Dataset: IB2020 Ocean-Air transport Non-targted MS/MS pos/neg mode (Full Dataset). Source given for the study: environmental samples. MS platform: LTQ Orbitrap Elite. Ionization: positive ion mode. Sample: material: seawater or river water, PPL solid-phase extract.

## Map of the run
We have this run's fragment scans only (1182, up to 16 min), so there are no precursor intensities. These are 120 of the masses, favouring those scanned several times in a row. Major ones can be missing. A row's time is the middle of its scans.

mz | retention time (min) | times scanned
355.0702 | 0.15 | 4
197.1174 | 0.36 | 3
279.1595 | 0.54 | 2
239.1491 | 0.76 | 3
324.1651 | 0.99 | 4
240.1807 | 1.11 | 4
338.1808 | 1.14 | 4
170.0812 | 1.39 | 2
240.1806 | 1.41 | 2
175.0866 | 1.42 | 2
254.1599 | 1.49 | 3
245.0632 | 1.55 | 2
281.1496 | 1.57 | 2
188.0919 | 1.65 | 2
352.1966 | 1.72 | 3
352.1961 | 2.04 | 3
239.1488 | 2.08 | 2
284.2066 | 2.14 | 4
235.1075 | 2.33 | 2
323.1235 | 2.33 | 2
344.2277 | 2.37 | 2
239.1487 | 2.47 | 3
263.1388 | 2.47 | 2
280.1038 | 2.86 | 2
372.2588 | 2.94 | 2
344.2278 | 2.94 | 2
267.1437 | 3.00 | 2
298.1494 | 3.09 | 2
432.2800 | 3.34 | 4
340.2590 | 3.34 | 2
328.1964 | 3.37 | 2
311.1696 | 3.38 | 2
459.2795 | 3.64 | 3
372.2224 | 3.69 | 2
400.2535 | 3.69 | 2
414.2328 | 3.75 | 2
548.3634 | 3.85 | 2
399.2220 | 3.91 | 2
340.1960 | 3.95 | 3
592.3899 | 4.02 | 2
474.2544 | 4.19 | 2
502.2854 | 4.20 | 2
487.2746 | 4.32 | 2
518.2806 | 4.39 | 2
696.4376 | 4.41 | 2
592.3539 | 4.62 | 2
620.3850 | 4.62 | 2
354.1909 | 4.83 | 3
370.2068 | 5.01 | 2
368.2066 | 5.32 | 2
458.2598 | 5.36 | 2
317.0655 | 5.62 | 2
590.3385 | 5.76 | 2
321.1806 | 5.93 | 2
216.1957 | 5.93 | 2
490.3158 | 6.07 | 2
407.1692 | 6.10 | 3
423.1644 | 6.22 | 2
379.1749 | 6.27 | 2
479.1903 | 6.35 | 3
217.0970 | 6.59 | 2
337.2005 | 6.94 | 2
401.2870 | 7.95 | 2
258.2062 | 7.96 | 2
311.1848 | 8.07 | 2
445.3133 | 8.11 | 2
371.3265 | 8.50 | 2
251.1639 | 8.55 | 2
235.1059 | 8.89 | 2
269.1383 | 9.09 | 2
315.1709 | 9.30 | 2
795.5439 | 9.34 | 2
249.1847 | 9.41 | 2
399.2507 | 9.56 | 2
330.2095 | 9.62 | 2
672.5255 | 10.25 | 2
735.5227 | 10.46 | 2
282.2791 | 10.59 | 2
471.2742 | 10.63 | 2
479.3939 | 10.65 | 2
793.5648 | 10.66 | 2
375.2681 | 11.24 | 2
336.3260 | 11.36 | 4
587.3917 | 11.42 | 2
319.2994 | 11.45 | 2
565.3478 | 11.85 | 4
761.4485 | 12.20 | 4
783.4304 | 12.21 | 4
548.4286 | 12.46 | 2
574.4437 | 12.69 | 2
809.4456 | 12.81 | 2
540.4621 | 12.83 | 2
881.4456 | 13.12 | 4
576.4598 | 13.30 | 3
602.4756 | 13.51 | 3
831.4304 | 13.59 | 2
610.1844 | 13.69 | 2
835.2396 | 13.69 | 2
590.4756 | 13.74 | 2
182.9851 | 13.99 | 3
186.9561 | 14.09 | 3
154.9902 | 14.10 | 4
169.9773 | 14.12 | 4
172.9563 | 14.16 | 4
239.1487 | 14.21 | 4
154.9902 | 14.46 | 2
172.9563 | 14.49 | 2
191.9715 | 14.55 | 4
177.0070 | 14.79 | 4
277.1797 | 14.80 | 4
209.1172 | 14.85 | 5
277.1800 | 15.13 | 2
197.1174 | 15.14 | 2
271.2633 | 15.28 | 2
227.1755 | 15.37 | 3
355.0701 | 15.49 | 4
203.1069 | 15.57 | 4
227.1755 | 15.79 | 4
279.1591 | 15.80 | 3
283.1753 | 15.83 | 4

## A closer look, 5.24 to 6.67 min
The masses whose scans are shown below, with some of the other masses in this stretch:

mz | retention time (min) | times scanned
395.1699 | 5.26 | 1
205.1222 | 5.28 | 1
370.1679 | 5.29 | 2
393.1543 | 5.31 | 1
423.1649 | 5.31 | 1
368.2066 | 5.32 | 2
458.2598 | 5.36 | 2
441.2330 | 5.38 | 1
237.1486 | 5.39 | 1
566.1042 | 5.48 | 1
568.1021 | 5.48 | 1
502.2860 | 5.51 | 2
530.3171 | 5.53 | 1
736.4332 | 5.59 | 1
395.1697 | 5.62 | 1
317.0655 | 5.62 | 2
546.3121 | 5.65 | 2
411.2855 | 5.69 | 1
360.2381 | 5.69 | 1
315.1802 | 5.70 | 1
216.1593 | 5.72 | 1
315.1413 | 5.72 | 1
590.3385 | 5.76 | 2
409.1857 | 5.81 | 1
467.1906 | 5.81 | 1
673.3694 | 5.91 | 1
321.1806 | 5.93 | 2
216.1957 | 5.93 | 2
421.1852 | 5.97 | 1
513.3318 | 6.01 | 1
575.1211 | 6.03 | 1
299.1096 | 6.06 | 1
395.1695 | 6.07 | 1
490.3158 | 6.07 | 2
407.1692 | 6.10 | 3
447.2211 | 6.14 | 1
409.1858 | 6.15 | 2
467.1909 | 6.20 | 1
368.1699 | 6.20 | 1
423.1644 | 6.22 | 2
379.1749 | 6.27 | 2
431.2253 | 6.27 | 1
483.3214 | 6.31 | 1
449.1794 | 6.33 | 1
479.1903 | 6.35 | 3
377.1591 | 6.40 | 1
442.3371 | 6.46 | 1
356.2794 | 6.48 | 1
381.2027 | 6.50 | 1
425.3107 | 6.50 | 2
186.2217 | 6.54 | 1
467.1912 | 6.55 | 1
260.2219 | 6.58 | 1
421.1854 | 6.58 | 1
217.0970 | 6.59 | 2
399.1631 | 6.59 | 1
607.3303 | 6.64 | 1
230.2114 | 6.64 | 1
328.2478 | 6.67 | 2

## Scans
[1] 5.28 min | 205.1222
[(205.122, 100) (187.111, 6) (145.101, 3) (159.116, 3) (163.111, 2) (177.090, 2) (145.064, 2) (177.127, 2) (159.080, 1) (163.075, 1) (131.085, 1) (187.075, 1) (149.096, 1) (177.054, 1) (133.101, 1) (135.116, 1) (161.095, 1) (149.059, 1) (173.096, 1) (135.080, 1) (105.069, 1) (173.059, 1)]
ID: Ion formula C13H17O2+; adduct and structure open.
Peaks:
  105.069: C8H9+
  131.085: C10H11+
  133.101: C10H13+
  135.080: C9H11O+
  135.116: C10H15+
  145.064: C10H9O+
  145.101: C11H13+
  149.059: C9H9O2+
  149.096: C10H13O+
  159.080: C11H11O+
  159.116: C12H15+
  161.095: C11H13O+
  163.075: C10H11O2+
  163.111: C11H15O+
  173.096: C12H13O+
  177.090: C11H13O2+
  177.127: C12H17O+
  187.111: C13H15O+
  205.122: C13H17O2+ (precursor)

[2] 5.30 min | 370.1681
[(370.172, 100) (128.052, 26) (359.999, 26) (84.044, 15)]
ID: Likely formula C18H27NO5S ([M+H]+, ion C18H28NO5S+). A better scan would help confirm this.
Peaks:
  84.044: C4H6NO+
  128.052: C6H10NS+

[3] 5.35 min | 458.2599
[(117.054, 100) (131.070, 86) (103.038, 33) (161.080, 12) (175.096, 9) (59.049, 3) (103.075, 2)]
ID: Likely formula C19H36O11 ([M+NH4]+, ion C19H40NO11+). Class: Carboxylic acids and derivatives.
Peaks:
  103.038: C4H7O3+
  117.054: C5H9O3+
  131.070: C6H11O3+
  161.080: C7H13O4+
  175.096: C8H15O4+
Ranked candidates:
  NOCCOCCOCCOCCOCCOCCOCCOCCOCCC(=O)O as [M+H]+, p=11%
  COC(=O)CCOCCOCCOCCOCCOCCOCCOCC(=O)OC as [M+NH4]+, p=4%
  not listed, p=85%

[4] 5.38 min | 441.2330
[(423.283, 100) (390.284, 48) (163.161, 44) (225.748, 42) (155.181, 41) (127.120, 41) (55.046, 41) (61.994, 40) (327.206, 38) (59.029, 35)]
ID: Ion formula C19H37O11+; adduct and structure open. Another ion of the same compound would help confirm this.

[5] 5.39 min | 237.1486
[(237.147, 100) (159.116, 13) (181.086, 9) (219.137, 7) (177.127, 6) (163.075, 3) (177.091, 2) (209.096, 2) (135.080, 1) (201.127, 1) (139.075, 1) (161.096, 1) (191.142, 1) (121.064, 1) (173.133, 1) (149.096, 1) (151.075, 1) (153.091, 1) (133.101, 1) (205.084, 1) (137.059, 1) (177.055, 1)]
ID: Ion formula C14H21O3+; adduct and structure open.
Peaks:
  121.064: C8H9O+
  133.101: C10H13+
  135.080: C9H11O+
  137.059: C8H9O2+
  139.075: C8H11O2+
  149.096: C10H13O+
  151.075: C9H11O2+
  153.091: C9H13O2+
  159.116: C12H15+
  161.096: C11H13O+
  163.075: C10H11O2+
  173.133: C13H17+
  177.091: C11H13O2+
  177.127: C12H17O+
  181.086: C10H13O3+
  191.142: C13H19O+
  201.127: C14H17O+
  219.137: C14H19O2+
  237.147: C14H21O3+ (precursor)

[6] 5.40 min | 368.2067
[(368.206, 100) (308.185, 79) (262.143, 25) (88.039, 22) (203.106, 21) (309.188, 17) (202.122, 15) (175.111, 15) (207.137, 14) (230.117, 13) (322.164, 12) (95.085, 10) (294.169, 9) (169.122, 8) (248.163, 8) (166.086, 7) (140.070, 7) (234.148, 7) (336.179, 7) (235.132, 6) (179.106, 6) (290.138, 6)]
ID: Likely formula C19H29NO6 ([M+H]+, ion C19H30NO6+). Class: Carboxylic acids and derivatives.
Peaks:
  88.039: C3H6NO2+
  95.085: C7H11+
  140.070: C7H10NO2+
  166.086: C9H12NO2+
  169.122: C10H17O2+
  175.111: C12H15O+
  179.106: C11H15O2+
  202.122: C13H16NO+
  203.106: C13H15O2+
  207.137: C13H19O2+
  234.148: C14H20NO2+
  235.132: C14H19O3+
  248.163: C15H22NO2+
  262.143: C15H20NO3+
  294.169: C16H24NO4+
  308.185: C17H26NO4+
  322.164: C17H24NO5+
  336.179: C18H26NO5+
  368.206: C19H30NO6+ (precursor)

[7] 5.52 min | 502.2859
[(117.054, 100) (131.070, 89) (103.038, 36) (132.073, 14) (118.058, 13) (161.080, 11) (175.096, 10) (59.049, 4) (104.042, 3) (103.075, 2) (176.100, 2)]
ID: Likely formula C21H40O12 ([M+NH4]+, ion C21H44NO12+). Class: Carboxylic acids and derivatives.
Peaks:
  103.038: C4H7O3+
  117.054: C5H9O3+
  131.070: C6H11O3+
  161.080: C7H13O4+
  175.096: C8H15O4+
Ranked candidates for C21H40O12 [M+NH4]+:
  CCOC(=O)COCCOCCOCCOCCOCCOCCOCCOCC(=O)OC (in silico), p=20%
  not listed, p=80%

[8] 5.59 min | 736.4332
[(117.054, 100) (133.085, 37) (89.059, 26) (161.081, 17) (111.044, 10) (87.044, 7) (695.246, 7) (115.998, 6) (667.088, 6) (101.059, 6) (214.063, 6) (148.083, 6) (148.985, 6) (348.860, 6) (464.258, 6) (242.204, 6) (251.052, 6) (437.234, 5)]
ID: Likely formula C32H62O17 ([M+NH4]+, ion C32H66NO17+). Class: Carboxylic acids and derivatives.
Peaks:
  87.044: C4H7O2+
  89.059: C4H9O2+
  101.059: C5H9O2+
  111.044: C6H7O2+
  117.054: C5H9O3+
  133.085: C6H13O3+
Ranked candidates for C32H62O17 [M+NH4]+:
  CCOC(=O)CCOCCOCCOCCOCCOCCOCCOCCOCCOCCOCCOCCOCCOCC(=O)OC, p=37%
  COC(=O)CCOCCOCCOCCOCCOCCOCCOCCOCCOCCOCCOCCOCCOCCC(=O)OC, p=19%
  CCOC(=O)CCOCCOCCOCCOCCOCCOCCOCCOCCOCCOCCOCCOCCOCCC(=O)O, p=4%
  not listed, p=40%

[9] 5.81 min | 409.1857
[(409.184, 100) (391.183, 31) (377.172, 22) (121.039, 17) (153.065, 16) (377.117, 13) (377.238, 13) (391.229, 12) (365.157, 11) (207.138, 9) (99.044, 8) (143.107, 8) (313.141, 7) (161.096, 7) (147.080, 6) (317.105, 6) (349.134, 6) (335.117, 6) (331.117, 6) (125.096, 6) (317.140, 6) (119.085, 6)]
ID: Ion formula C21H29O8+; adduct and structure open. A better scan would help confirm this.

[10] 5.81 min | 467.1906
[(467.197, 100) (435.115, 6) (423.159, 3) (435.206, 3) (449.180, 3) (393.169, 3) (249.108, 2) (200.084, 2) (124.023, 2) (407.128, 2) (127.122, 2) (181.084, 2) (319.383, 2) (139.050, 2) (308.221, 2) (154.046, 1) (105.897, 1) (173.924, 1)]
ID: Low-mass fragments fit 139.050 C6H7N2O2+, 127.122 C7H15N2+. Formula: undetermined. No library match.

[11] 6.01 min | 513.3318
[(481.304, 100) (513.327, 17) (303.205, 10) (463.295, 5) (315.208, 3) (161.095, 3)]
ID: Likely formula C30H44N2O5 ([M+H]+, ion C30H45N2O5+).
Peaks:
  303.205: C18H27N2O2+
  463.295: C29H39N2O3+
  481.304: C29H41N2O4+
  513.327: C30H45N2O5+ (precursor)

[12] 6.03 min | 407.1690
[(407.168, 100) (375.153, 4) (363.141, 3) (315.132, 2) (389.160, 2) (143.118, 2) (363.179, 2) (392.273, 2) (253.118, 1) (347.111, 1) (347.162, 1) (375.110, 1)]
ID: Tentative composition C21H27O8+. A better scan would help confirm this.

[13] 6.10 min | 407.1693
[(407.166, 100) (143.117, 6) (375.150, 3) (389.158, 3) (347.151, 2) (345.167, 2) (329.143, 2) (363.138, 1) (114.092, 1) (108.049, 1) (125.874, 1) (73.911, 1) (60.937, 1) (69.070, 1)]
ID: Tentative composition C21H27O8+. A better scan would help confirm this.

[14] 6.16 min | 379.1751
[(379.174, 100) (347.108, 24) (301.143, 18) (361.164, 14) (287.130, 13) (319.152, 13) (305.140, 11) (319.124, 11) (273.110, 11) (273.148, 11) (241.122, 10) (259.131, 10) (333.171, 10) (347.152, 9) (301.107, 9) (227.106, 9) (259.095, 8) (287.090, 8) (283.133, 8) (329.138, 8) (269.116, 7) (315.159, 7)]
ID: Likely formula C20H26O7 ([M+H]+, ion C20H27O7+).

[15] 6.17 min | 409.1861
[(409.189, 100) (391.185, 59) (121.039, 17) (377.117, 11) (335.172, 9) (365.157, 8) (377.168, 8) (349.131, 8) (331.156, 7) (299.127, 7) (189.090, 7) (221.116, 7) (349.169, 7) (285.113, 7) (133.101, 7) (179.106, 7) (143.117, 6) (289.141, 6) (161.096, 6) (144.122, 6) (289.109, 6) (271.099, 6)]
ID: Low-mass fragments fit 143.117 C7H15N2O+, 133.101 C10H13+. Formula: undetermined. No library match.

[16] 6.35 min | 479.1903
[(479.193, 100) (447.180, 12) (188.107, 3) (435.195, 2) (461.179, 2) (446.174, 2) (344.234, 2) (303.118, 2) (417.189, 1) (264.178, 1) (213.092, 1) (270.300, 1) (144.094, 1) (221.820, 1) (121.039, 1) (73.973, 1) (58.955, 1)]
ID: Mass differences fit H2O to 461.179. Low-mass fragments fit 121.039 C6H5N2O+. Formula: undetermined. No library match.

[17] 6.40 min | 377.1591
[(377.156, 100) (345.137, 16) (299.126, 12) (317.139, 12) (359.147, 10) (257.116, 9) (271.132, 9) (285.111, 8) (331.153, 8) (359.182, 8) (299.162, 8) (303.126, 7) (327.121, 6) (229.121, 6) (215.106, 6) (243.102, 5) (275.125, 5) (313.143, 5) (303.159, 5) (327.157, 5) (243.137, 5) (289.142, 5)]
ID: Ion formula C20H25O7+; adduct and structure open.
Peaks:
  215.106: C14H15O2+
  229.121: C15H17O2+
  243.137: C16H19O2+
  257.116: C16H17O3+
  271.132: C17H19O3+
  285.111: C17H17O4+
  289.142: C17H21O4+
  299.126: C18H19O4+
  299.162: C19H23O3+
  303.159: C18H23O4+
  313.143: C19H21O4+
  327.121: C19H19O5+
  331.153: C19H23O5+
  359.147: C20H23O6+
  377.156: C20H25O7+ (precursor)

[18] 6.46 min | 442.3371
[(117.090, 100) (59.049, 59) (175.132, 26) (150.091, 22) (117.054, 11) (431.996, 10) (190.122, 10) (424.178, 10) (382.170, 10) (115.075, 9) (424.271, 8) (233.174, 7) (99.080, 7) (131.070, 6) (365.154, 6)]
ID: Ion formula C21H48NO8+; adduct and structure open. Class: Organooxygen compounds.
Peaks:
  59.049: C3H7O+
  99.080: C6H11O+
  115.075: C6H11O2+
  117.054: C5H9O3+
  117.090: C6H13O2+
  131.070: C6H11O3+
  150.091: C9H12NO+
  175.132: C9H19O3+
  190.122: C12H16NO+
  233.174: C12H25O4+

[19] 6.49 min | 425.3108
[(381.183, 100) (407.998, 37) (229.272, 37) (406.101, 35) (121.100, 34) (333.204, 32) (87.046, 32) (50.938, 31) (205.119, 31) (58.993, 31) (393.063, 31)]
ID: Ion formula C21H45O8+; adduct and structure open. A better scan would help confirm this.

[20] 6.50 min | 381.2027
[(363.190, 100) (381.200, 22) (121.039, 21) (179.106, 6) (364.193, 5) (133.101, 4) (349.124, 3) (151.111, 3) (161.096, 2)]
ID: Mass differences fit H2O to 363.190. Candidate ion formulas, none certain: C19H29N2O6+ 0.70. If right, neutral C19H28N2O6, [M+H]+. If C19H29N2O6+: assigned product ions: 363.190 C19H27N2O5+, 179.106 C11H15O2+, 121.039 C6H5N2O+. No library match.

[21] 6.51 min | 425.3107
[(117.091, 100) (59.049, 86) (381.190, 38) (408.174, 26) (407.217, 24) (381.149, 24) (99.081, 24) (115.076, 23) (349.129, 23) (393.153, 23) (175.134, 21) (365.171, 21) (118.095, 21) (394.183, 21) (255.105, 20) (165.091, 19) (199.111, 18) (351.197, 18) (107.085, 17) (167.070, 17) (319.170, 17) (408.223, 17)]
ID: Likely PPG (7), CC(O)COC(C)COC(C)COC(C)COC(C)COC(C)COC(C)CO (C21H44O8, [M+H]+).

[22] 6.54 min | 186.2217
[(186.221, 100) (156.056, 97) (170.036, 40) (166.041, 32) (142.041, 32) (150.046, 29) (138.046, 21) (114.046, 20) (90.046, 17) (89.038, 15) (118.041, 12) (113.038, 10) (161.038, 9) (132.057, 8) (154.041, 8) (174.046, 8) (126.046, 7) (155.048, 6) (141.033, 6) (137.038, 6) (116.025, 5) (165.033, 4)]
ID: Formula: undetermined. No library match.

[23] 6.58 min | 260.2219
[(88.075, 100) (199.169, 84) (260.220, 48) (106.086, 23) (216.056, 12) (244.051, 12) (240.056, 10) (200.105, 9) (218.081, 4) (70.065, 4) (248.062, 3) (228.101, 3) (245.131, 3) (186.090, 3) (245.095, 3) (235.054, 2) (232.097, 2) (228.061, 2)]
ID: Likely formula C14H29NO3 ([M+H]+, ion C14H30NO3+). The call may need more than this one scan.
Peaks:
  88.075: C4H10NO+
  106.086: C4H12NO2+
  199.169: C12H23O2+
  260.220: C14H30NO3+ (precursor)

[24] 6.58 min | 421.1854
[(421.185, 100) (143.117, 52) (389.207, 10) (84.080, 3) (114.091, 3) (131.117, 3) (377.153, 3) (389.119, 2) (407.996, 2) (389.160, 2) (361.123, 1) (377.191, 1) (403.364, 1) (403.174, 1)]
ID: Ion formula C22H29O8+; adduct and structure open. A better scan would help confirm this.

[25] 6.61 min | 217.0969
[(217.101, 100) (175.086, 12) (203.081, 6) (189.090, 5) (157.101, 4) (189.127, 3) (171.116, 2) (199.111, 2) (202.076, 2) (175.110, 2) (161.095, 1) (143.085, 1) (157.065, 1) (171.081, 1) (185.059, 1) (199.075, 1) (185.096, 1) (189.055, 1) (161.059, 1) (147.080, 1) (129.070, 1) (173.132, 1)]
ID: Mass differences fit C2H2O to 175.086. Candidate ion formulas, none certain: C12H13N2O2+ 0.65. If C12H13N2O2+: fragments: 203.081 C11H11N2O2+, 175.086 C10H11N2O+, 161.095 C11H13O+, 161.059 C10H9O2+, 157.065 C11H9O+, 147.080 C10H11O+, 143.085 C11H11+, 129.070 C10H9+. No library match.

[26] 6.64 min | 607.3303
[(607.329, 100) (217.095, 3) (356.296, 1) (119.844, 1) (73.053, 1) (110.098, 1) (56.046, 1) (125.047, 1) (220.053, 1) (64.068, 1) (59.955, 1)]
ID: Tentative composition C27H52NaO13+. A better scan would help confirm this.

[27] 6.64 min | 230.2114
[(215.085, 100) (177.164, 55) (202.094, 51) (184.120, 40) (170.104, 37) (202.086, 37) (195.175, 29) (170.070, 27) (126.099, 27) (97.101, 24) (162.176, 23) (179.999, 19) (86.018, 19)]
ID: Tentative composition C13H28NO2+.

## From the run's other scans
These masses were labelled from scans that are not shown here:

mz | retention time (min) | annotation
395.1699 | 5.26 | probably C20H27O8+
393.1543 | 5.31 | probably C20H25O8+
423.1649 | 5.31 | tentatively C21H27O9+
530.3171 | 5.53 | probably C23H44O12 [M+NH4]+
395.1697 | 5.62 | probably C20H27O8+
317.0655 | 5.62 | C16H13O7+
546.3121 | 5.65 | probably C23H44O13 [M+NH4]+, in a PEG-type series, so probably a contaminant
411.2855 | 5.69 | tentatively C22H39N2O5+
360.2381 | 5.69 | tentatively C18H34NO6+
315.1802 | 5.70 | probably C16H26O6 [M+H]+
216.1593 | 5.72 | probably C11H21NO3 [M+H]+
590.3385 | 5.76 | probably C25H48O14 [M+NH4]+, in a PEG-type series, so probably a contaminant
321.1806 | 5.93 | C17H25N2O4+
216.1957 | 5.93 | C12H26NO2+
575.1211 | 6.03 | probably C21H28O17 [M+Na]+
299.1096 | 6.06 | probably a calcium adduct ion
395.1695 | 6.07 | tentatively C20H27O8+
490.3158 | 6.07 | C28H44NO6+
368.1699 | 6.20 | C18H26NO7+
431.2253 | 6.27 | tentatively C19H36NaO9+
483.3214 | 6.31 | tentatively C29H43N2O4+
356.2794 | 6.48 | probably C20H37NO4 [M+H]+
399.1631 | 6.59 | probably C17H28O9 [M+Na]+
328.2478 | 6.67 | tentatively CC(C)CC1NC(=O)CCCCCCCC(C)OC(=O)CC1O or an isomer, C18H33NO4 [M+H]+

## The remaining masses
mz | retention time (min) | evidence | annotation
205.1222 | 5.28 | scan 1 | C13H17O2+
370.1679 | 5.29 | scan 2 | probably C18H27NO5S [M+H]+
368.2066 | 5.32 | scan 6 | probably C19H29NO6 [M+H]+
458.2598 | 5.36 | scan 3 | probably C19H36O11 [M+NH4]+, in a PEG-type series, so probably a contaminant
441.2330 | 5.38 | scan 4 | probably C19H37O11+
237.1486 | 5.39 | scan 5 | C14H21O3+
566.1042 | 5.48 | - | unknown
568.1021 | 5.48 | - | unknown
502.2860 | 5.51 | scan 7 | probably C21H40O12 [M+NH4]+, in a PEG-type series, so probably a contaminant
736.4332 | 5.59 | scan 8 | probably C32H62O17 [M+NH4]+
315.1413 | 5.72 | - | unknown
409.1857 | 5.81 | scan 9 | probably C21H29O8+
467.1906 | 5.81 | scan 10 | unknown
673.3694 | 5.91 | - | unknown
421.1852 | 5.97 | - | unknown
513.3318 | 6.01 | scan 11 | probably C30H44N2O5 [M+H]+
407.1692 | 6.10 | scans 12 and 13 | tentatively C21H27O8+
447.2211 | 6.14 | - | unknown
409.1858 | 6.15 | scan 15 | unknown
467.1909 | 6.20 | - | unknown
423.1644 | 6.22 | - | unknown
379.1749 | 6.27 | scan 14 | probably C20H26O7 [M+H]+
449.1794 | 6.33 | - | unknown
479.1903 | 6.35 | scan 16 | unknown
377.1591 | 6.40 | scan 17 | C20H25O7+
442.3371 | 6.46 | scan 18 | C21H48NO8+
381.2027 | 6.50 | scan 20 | unknown
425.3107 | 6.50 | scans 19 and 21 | likely PPG (7), C21H44O8 [M+H]+, usually a lab contaminant
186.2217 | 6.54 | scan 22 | unknown
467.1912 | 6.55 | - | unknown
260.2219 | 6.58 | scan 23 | probably C14H29NO3 [M+H]+
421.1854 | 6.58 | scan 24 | probably C22H29O8+
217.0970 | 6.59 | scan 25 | unknown
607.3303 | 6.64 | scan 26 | tentatively C27H52NaO13+
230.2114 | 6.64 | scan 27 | tentatively C13H28NO2+